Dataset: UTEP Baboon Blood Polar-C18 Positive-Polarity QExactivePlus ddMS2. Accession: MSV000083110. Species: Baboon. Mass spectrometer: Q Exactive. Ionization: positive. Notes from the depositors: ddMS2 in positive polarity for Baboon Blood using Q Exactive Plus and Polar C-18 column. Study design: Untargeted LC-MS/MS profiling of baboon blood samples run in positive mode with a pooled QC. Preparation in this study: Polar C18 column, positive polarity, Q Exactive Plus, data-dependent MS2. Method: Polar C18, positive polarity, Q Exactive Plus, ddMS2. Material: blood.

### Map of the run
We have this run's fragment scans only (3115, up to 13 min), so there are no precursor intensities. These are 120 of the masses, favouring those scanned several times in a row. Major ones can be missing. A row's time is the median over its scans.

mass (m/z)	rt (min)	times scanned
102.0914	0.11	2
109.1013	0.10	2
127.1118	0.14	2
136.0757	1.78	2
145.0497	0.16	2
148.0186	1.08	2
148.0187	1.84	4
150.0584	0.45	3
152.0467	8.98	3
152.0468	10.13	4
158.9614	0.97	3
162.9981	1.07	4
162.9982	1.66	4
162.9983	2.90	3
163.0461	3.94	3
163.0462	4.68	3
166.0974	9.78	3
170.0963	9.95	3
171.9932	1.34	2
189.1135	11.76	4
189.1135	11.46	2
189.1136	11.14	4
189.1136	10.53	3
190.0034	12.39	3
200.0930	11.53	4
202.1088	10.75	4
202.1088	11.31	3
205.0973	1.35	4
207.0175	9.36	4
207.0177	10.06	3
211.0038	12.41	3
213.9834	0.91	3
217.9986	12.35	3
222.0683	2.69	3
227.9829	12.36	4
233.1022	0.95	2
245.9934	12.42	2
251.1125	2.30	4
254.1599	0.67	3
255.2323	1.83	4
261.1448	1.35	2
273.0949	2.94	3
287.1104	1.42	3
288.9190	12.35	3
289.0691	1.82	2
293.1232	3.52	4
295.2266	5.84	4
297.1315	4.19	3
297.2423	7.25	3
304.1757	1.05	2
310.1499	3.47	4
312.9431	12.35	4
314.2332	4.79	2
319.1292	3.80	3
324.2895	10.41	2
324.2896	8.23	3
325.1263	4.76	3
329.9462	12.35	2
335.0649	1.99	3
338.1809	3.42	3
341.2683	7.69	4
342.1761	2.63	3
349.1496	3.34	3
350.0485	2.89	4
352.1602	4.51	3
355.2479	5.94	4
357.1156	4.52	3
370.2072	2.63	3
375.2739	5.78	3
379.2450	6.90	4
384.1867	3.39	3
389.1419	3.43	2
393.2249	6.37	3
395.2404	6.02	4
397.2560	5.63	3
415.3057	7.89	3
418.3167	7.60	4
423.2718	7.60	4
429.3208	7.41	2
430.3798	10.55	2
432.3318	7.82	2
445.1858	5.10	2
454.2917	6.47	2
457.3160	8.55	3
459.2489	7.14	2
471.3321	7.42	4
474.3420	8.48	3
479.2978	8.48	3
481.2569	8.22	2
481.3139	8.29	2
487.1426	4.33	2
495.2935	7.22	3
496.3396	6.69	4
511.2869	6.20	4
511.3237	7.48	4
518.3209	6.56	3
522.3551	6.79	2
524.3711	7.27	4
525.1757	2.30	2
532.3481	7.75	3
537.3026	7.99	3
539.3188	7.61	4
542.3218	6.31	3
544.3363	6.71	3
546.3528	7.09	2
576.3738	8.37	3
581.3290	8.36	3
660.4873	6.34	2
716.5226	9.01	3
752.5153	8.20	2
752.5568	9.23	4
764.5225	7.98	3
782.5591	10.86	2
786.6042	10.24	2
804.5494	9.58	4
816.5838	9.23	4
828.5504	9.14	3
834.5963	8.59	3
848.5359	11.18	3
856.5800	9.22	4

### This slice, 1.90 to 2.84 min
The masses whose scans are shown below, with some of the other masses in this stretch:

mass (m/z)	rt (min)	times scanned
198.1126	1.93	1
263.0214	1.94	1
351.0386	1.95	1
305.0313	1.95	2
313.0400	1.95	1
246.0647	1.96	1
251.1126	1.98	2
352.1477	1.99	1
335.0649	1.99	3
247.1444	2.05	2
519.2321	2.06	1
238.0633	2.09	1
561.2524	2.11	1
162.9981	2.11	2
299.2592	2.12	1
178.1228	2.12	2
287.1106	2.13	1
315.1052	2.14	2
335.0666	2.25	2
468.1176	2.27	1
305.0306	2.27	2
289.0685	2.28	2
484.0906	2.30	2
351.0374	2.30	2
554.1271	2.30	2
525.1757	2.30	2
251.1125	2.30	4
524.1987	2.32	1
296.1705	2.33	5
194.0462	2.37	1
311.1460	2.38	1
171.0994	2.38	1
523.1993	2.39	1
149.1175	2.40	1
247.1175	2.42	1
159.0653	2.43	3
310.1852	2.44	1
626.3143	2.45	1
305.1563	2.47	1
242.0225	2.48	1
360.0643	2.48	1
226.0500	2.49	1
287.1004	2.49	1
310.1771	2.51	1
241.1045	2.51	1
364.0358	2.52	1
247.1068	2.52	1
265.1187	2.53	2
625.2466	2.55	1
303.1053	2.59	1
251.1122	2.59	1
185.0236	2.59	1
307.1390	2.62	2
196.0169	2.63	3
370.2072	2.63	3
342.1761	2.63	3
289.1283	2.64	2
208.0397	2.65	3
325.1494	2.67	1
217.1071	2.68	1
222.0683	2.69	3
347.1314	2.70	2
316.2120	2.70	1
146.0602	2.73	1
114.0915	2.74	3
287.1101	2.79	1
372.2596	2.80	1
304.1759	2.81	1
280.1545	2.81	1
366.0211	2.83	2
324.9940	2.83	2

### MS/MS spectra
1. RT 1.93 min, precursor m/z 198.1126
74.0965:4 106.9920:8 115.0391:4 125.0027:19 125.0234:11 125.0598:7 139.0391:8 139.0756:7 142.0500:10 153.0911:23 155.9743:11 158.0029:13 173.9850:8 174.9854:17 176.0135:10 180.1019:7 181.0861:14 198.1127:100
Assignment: Tentative composition C10H16NO3+. Estimated probability 0.76.
Annotated peaks:
  74.0965 C4H12N+
  115.0391 C5H7O3+ (C5H9N lost)
  125.0234 C6H5O3+ (C4H11N lost)
  125.0598 C7H9O2+ (C3H7NO lost)
  139.0391 C7H7O3+ (C3H9N lost)
  139.0756 C8H11O2+ (C2H5NO lost)
  142.0500 C6H8NO3+ (C4H8 lost)
  153.0911 C9H13O2+ (CH3NO lost)
  180.1019 C10H14NO2+ (H2O lost)
  181.0861 C10H13O3+ (NH3 lost)
  198.1127 C10H16NO3+ (precursor)

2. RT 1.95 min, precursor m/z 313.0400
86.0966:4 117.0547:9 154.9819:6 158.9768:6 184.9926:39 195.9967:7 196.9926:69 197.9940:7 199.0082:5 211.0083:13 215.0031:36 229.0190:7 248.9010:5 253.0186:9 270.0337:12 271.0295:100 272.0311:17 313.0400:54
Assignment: Probably not a sample metabolite as such: iron adduct ion, FeC9H21O6S+. Estimated probability 0.68.

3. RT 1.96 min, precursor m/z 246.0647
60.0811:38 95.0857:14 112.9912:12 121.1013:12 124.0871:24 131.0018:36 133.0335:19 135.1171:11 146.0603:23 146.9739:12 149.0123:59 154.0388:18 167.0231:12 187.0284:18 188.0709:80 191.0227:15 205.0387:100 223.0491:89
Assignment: Fragments with one fitting formula: 124.0871 C6H10N3+, 95.0857 C7H11+, 60.0811 C3H10N+. No confident formula. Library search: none.

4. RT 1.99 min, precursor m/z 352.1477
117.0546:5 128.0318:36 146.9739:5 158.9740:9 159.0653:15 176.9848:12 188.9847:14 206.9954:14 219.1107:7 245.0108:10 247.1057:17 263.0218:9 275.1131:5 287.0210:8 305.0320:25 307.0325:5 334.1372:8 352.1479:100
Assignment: Tentative composition C14H23N3NaO6+.

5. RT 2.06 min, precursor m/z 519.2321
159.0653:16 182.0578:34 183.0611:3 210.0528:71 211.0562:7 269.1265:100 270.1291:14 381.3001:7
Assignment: Fragments with one fitting formula: 159.0653 C7H11O4+. No confident formula. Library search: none.

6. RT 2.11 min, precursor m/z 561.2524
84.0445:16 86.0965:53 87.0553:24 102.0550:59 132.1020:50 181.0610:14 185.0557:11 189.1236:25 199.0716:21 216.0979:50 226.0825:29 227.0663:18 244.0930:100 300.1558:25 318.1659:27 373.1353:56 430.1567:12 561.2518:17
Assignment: Tentative composition C22H37N6O11+. Estimated probability 0.51.
Annotated peaks:
  84.0445 C4H6NO+
  86.0965 C5H12N+
  87.0553 C3H7N2O+
  102.0550 C4H8NO2+
  132.1020 C6H14NO2+
  181.0610 C8H9N2O3+
  185.0557 C7H9N2O4+
  189.1236 C8H17N2O3+
  199.0716 C8H11N2O4+
  216.0979 C8H14N3O4+
  226.0825 C9H12N3O4+
  227.0663 C9H11N2O5+
  244.0930 C9H14N3O5+
  300.1558 C13H22N3O5+
  318.1659 C13H24N3O6+
  373.1353 C14H21N4O8+
  430.1567 C16H24N5O9+
  561.2518 C22H37N6O11+ (precursor)

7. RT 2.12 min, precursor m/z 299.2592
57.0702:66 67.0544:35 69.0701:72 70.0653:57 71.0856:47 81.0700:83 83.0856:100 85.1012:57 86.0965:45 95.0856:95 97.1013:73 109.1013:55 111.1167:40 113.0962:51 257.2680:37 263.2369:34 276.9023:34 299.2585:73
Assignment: Fragments with one fitting formula: 113.0962 C7H13O+, 111.1167 C8H15+, 109.1013 C8H13+, 97.1013 C7H13+, 95.0856 C7H11+, 86.0965 C5H12N+, 85.1012 C6H13+, 83.0856 C6H11+, 81.0700 C6H9+, 71.0856 C5H11+, 70.0653 C4H8N+, 69.0701 C5H9+, 67.0544 C5H7+, 57.0702 C4H9+. Possible markers: 86.0965 (leucine or isoleucine immonium), 70.0653 (proline immonium). No confident formula. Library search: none.

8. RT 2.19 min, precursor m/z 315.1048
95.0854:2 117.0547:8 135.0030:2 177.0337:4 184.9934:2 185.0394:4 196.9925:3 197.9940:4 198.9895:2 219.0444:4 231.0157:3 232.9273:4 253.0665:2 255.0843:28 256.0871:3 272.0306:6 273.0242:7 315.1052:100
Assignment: Likely formula C12H20O8 ([M+Na]+, ion C12H20NaO8+).

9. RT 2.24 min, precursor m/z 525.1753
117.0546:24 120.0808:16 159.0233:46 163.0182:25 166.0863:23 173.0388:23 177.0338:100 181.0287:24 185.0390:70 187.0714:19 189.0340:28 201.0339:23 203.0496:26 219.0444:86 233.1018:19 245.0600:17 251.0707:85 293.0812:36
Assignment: Fragments with one fitting formula: 120.0808 C8H10N+, 117.0546 C5H9O3+. Possible markers: 120.0808 (phenylalanine immonium). Candidate ion formulas, none certain: C20H33N2O12S+ 0.10. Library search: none.

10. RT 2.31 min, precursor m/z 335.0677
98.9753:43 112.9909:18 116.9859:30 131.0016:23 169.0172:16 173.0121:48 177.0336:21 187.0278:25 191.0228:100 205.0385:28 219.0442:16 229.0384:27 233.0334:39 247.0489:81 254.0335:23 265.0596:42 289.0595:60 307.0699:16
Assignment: Reads as metal adduct ion. Estimated probability 0.75.

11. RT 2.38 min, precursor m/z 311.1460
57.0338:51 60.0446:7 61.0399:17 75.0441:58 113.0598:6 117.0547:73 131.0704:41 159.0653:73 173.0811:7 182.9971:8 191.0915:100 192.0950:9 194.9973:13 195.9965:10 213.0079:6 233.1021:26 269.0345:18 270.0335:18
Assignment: Fragments with one fitting formula: 173.0811 C8H13O4+, 159.0653 C7H11O4+, 131.0704 C6H11O3+, 117.0547 C5H9O3+, 113.0598 C6H9O2+, 75.0441 C3H7O2+, 60.0446 C2H6NO+, 57.0338 C3H5O+. No confident formula. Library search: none.

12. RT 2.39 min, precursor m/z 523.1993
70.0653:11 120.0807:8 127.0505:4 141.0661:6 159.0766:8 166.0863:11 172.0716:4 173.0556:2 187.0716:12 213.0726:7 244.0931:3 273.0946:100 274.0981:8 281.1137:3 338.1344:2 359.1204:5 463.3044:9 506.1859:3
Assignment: Fragments with one fitting formula: 159.0766 C6H11N2O3+, 141.0661 C6H9N2O2+, 120.0807 C8H10N+, 70.0653 C4H8N+. No confident formula. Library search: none.

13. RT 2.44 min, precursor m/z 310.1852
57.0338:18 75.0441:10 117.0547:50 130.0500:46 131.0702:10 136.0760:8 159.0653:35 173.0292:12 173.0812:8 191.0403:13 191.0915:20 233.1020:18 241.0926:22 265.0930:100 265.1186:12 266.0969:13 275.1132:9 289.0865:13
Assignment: Fragments with one fitting formula: 136.0760 C8H10NO+, 131.0702 C6H11O3+, 117.0547 C5H9O3+, 75.0441 C3H7O2+, 57.0338 C3H5O+. No confident formula. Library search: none.

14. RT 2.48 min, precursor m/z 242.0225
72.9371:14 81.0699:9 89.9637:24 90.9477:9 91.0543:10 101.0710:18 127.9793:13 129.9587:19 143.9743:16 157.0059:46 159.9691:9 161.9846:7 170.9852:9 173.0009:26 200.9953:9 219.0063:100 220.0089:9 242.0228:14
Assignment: Fragments with one fitting formula: 91.0543 C7H7+. No confident formula. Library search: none.

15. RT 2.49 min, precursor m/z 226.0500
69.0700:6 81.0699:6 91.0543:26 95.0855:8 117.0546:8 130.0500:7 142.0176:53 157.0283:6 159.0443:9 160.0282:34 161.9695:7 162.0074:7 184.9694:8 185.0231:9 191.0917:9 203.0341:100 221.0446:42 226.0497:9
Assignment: Fragments with one fitting formula: 130.0500 C5H8NO3+. No confident formula. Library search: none.

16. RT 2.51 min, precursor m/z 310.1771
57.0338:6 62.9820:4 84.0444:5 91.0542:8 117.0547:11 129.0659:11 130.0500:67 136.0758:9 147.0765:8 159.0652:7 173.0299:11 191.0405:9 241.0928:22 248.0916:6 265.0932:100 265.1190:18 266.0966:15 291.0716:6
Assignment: Losses from the precursor: C2H7N to 265.1190. Fragments with one fitting formula: 159.0652 C7H11O4+, 147.0765 C5H11N2O3+, 136.0758 C8H10NO+, 130.0500 C5H8NO3+, 129.0659 C5H9N2O2+, 117.0547 C5H9O3+, 91.0542 C7H7+, 84.0444 C4H6NO+, 57.0338 C3H5O+. No confident formula. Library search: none.

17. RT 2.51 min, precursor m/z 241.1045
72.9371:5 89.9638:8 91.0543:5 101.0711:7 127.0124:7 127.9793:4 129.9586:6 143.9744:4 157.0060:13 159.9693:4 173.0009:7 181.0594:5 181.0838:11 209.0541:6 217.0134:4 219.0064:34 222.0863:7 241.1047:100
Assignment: Losses from the precursor: C2H4O2 to 181.0838. Fragments with one fitting formula: 101.0711 C4H9N2O+, 91.0543 C7H7+. No confident formula. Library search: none.

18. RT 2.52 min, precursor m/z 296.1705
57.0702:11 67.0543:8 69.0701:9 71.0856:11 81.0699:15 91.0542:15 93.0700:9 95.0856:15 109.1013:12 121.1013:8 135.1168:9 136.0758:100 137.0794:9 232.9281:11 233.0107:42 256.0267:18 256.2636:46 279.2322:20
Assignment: Fragments with one fitting formula: 95.0856 C7H11+, 93.0700 C7H9+, 91.0542 C7H7+, 81.0699 C6H9+, 71.0856 C5H11+, 69.0701 C5H9+, 67.0543 C5H7+, 57.0702 C4H9+. Possible markers: 91.0542 (benzyl or tropylium). No confident formula. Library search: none.

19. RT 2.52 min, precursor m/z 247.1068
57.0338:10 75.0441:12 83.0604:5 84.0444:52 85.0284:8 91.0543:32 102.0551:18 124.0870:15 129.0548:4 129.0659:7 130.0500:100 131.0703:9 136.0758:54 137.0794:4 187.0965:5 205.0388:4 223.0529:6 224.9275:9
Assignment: [M+H-H2O]+ of C13H16N2O4, probably Phenylacetylglutamine, NC(=O)CCC(NC(=O)Cc1ccccc1)C(=O)O. Estimated probability 0.87. Class: Carboxylic acids and derivatives.
Possible structures (probability):
  Phenylacetylglutamine, NC(=O)CCC(NC(=O)Cc1ccccc1)C(=O)O as [M+H-H2O]+ (87%)
  Antineoplaston A10, O=C1CCC(NC(=O)Cc2ccccc2)C(=O)N1 as [M+H]+ (7%)
  other (6%)
Annotated peaks:
  57.0338 C3H5O+
  75.0441 C3H7O2+
  83.0604 C4H7N2+
  84.0444 C4H6NO+
  85.0284 C4H5O2+
  91.0543 C7H7+ benzyl/tropylium
  102.0551 C4H8NO2+
  129.0548 C6H9O3+
  129.0659 C5H9N2O2+
  130.0500 C5H8NO3+
  131.0703 C6H11O3+
  136.0758 C8H10NO+

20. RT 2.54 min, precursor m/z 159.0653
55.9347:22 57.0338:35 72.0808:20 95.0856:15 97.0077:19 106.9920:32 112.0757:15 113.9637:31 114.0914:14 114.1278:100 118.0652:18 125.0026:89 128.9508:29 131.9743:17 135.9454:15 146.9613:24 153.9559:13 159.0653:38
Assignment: Tentative composition C7H11O4+. A better scan would help confirm this. Much of the strong signal is not assigned to this ion.

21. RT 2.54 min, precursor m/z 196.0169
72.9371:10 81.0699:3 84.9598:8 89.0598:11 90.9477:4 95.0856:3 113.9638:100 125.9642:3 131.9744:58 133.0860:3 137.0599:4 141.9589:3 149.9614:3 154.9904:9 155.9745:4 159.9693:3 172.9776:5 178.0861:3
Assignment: Reads as inorganic or metal-containing ion. Estimated probability 0.80.

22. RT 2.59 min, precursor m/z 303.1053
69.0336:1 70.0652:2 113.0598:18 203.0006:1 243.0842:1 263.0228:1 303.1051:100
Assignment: Fragments with one fitting formula: 113.0598 C6H9O2+, 70.0652 C4H8N+. No confident formula. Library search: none.

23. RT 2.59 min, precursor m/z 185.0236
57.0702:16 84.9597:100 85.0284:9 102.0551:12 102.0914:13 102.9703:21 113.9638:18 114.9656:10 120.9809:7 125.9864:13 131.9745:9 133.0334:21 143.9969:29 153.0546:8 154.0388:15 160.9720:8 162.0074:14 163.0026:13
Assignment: No confident formula. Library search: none.

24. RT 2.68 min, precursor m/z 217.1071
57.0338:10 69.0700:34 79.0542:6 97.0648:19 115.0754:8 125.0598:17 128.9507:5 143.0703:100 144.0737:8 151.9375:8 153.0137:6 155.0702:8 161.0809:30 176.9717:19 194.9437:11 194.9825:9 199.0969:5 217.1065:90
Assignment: Tentative composition C10H17O5+. Estimated probability 0.59.
Annotated peaks:
  57.0338 C3H5O+
  69.0700 C5H9+
  79.0542 C6H7+
  97.0648 C6H9O+
  115.0754 C6H11O2+
  125.0598 C7H9O2+ (C3H8O3 lost)
  143.0703 C7H11O3+ (C3H6O2 lost)
  155.0702 C8H11O3+ (C2H6O2 lost)
  161.0809 C7H13O4+ (C3H4O lost)
  199.0969 C10H15O4+ (H2O lost)
  217.1065 C10H17O5+ (precursor)

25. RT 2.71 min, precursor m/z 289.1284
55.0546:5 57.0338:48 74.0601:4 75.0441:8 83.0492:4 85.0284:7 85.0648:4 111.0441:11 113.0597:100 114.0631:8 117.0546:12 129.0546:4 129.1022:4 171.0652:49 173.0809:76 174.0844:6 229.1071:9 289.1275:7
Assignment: Tentative composition C13H21O7+. Estimated probability 0.69.
Annotated peaks:
  55.0546 C4H7+
  57.0338 C3H5O+
  75.0441 C3H7O2+
  83.0492 C5H7O+
  85.0284 C4H5O2+
  85.0648 C5H9O+
  111.0441 C6H7O2+
  113.0597 C6H9O2+
  117.0546 C5H9O3+
  129.0546 C6H9O3+
  171.0652 C8H11O4+
  173.0809 C8H13O4+
  229.1071 C11H17O5+ (C2H4O2 lost)
  289.1275 C13H21O7+ (precursor)

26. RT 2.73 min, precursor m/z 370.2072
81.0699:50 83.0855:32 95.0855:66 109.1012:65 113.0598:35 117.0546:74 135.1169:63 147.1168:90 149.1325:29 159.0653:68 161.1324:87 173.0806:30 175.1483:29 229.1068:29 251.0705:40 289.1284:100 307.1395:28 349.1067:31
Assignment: Tentative composition C15H32NO9+. The call may need more than this one scan. Estimated probability 0.56.
Annotated peaks:
  81.0699 C6H9+
  83.0855 C6H11+
  95.0855 C7H11+
  109.1012 C8H13+
  113.0598 C6H9O2+
  117.0546 C5H9O3+
  135.1169 C10H15+
  147.1168 C11H15+
  149.1325 C11H17+
  159.0653 C7H11O4+
  161.1324 C12H17+
  173.0806 C8H13O4+
  175.1483 C13H19+
  289.1284 C13H21O7+
  307.1395 C13H23O8+

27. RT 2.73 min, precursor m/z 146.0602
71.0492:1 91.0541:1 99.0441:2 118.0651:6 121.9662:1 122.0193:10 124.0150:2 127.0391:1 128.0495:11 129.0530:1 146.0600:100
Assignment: The ion is C9H8NO+. A better scan would help confirm this. Estimated probability 0.98.
Annotated peaks:
  91.0541 C7H7+ (C2HNO lost)
  118.0651 C8H8N+ (CO lost)
  128.0495 C9H6N+ (H2O lost)
  146.0600 C9H8NO+ (precursor)

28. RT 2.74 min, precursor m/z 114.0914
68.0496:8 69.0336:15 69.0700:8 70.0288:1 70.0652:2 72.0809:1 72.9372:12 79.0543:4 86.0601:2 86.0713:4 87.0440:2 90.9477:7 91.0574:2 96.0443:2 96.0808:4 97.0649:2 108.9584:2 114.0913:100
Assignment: [M+H]+ of C6H11NO; best candidate, uncertain: Caprolactam, OC1=NCCCCC1. Estimated probability 0.66.
Possible structures (probability):
  Caprolactam, OC1=NCCCCC1 as [M+H]+ (66%)
  Aminocaproic acid, NCCCCCC(=O)O as [M+H-H2O]+ (4%)
  other (30%)
Annotated peaks:
  68.0496 C4H6N+ (C2H6O lost)
  69.0336 C4H5O+ (C2H7N lost)
  69.0700 C5H9+ (CH3NO lost)
  70.0288 C3H4NO+ (C3H8 lost)
  70.0652 C4H8N+ (C2H4O lost)
  72.0809 C4H10N+ (C2H2O lost)
  79.0543 C6H7+ (H2O + NH3 lost)
  86.0601 C4H8NO+ (C2H4 lost)
  96.0808 C6H10N+ (H2O lost)
  97.0649 C6H9O+ (NH3 lost)
  114.0913 C6H12NO+ (precursor)

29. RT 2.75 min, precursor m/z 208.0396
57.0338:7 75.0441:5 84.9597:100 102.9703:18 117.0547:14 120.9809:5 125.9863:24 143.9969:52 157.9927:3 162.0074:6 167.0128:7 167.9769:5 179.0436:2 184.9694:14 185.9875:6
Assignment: Reads as inorganic or metal-containing ion. Estimated probability 0.80.

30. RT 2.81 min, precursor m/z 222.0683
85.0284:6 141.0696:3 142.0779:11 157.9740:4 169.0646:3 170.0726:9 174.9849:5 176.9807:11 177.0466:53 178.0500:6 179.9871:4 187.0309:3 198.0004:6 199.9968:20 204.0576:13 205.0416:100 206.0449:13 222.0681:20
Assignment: [M+H]+ of C12H12ClNO, probably Dehydronorketamine, NC1(c2ccccc2Cl)CCC=CC1=O. Estimated probability 0.73. Class: Benzene and substituted derivatives.
Possible structures for C12H12ClNO [M+H]+ (probability):
  Dehydronorketamine, NC1(c2ccccc2Cl)CCC=CC1=O (73%)
  other (27%)
Annotated peaks:
  142.0779 C11H10+•
  177.0466 C11H10Cl+ (CH3NO lost)
  204.0576 C12H11ClN+ (H2O lost)
  205.0416 C12H10ClO+ (NH3 lost)
  222.0681 C12H13ClNO+ (precursor)

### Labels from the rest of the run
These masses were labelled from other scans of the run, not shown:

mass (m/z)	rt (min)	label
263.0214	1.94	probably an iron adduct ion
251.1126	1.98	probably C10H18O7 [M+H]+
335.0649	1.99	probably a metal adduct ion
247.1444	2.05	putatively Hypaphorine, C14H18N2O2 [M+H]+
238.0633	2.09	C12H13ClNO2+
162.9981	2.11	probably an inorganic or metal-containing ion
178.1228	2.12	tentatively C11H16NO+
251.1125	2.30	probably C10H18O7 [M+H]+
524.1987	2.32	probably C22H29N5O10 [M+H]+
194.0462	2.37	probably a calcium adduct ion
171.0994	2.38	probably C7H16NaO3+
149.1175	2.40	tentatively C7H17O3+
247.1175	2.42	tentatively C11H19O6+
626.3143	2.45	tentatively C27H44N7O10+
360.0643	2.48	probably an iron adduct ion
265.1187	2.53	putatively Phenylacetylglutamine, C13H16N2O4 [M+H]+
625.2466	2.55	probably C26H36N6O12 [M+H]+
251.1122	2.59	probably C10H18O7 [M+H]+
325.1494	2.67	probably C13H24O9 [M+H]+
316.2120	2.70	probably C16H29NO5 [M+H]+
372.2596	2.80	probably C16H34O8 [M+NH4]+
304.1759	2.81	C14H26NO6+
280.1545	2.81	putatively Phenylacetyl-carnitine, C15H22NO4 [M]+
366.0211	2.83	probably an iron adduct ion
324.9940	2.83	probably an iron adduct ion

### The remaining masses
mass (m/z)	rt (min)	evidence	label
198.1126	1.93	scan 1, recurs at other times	tentatively C10H16NO3+ (perhaps background, or a peak's tail)
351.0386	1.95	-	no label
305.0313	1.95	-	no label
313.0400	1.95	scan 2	probably an iron adduct ion
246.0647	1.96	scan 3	no label
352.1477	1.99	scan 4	tentatively C14H23N3NaO6+
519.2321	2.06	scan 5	no label
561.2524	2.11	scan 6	tentatively C22H37N6O11+
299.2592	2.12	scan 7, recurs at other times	no label (perhaps background, or a peak's tail)
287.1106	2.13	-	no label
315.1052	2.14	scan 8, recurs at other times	probably C12H20O8 [M+Na]+ (perhaps background, or a peak's tail)
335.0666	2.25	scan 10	probably a metal adduct ion
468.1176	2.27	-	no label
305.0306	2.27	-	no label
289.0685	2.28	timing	probably [M+K]+ of the molecule that gives 251.1125 (C10H18O7)
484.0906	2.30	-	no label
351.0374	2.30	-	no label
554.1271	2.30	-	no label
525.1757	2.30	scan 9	no label
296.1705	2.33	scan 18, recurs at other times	no label (perhaps background, or a peak's tail)
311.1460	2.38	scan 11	no label
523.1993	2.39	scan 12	no label
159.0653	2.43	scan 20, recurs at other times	tentatively C7H11O4+ (the spectrum may be mixed) (perhaps background, or a peak's tail)
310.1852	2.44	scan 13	no label
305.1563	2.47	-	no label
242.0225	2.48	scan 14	no label
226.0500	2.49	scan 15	no label
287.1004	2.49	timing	probably [M+Na]+ of the molecule that gives 265.1187 (putatively Phenylacetylglutamine)
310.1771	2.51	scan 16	no label
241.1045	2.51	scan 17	no label
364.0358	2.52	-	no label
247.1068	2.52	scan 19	likely Phenylacetylglutamine, C13H16N2O4 [M+H-H2O]+
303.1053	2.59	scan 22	no label
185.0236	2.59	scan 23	no label
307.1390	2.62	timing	probably [M+H-H2O]+ of the molecule that gives 325.1494 (C13H24O9)
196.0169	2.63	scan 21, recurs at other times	probably an inorganic or metal-containing ion (perhaps background, or a peak's tail)
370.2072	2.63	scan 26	tentatively C15H32NO9+
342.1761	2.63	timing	probably [M+NH4]+ of the molecule that gives 325.1494 (C13H24O9)
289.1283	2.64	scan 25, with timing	probably [M+H-2H2O]+ of the molecule that gives 325.1494 (C13H24O9)
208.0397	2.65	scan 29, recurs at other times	probably an inorganic or metal-containing ion (perhaps background, or a peak's tail)
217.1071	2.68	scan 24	tentatively C10H17O5+
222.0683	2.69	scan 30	likely Dehydronorketamine, C12H12ClNO [M+H]+
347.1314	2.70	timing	probably [M+Na]+ of the molecule that gives 325.1494 (C13H24O9)
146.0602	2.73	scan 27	probably C9H8NO+
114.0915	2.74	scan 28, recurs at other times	tentatively Caprolactam, C6H11NO [M+H]+, usually a lab contaminant (perhaps background, or a peak's tail)
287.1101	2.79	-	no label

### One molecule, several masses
- At 2.30 min, 2 masses probably come from one molecule, C10H18O7: 251.1125 [M+H]+ and 289.0685 [M+K]+.
- At 2.53 min, 2 masses probably come from one molecule, putatively Phenylacetylglutamine (C13H16N2O4): 265.1187 [M+H]+ and 287.1004 [M+Na]+.
- At 2.67 min, 5 masses probably come from one molecule, C13H24O9: 325.1494 [M+H]+, 347.1314 [M+Na]+, 342.1761 [M+NH4]+, 307.1390 [M+H-H2O]+ and 289.1283 [M+H-2H2O]+.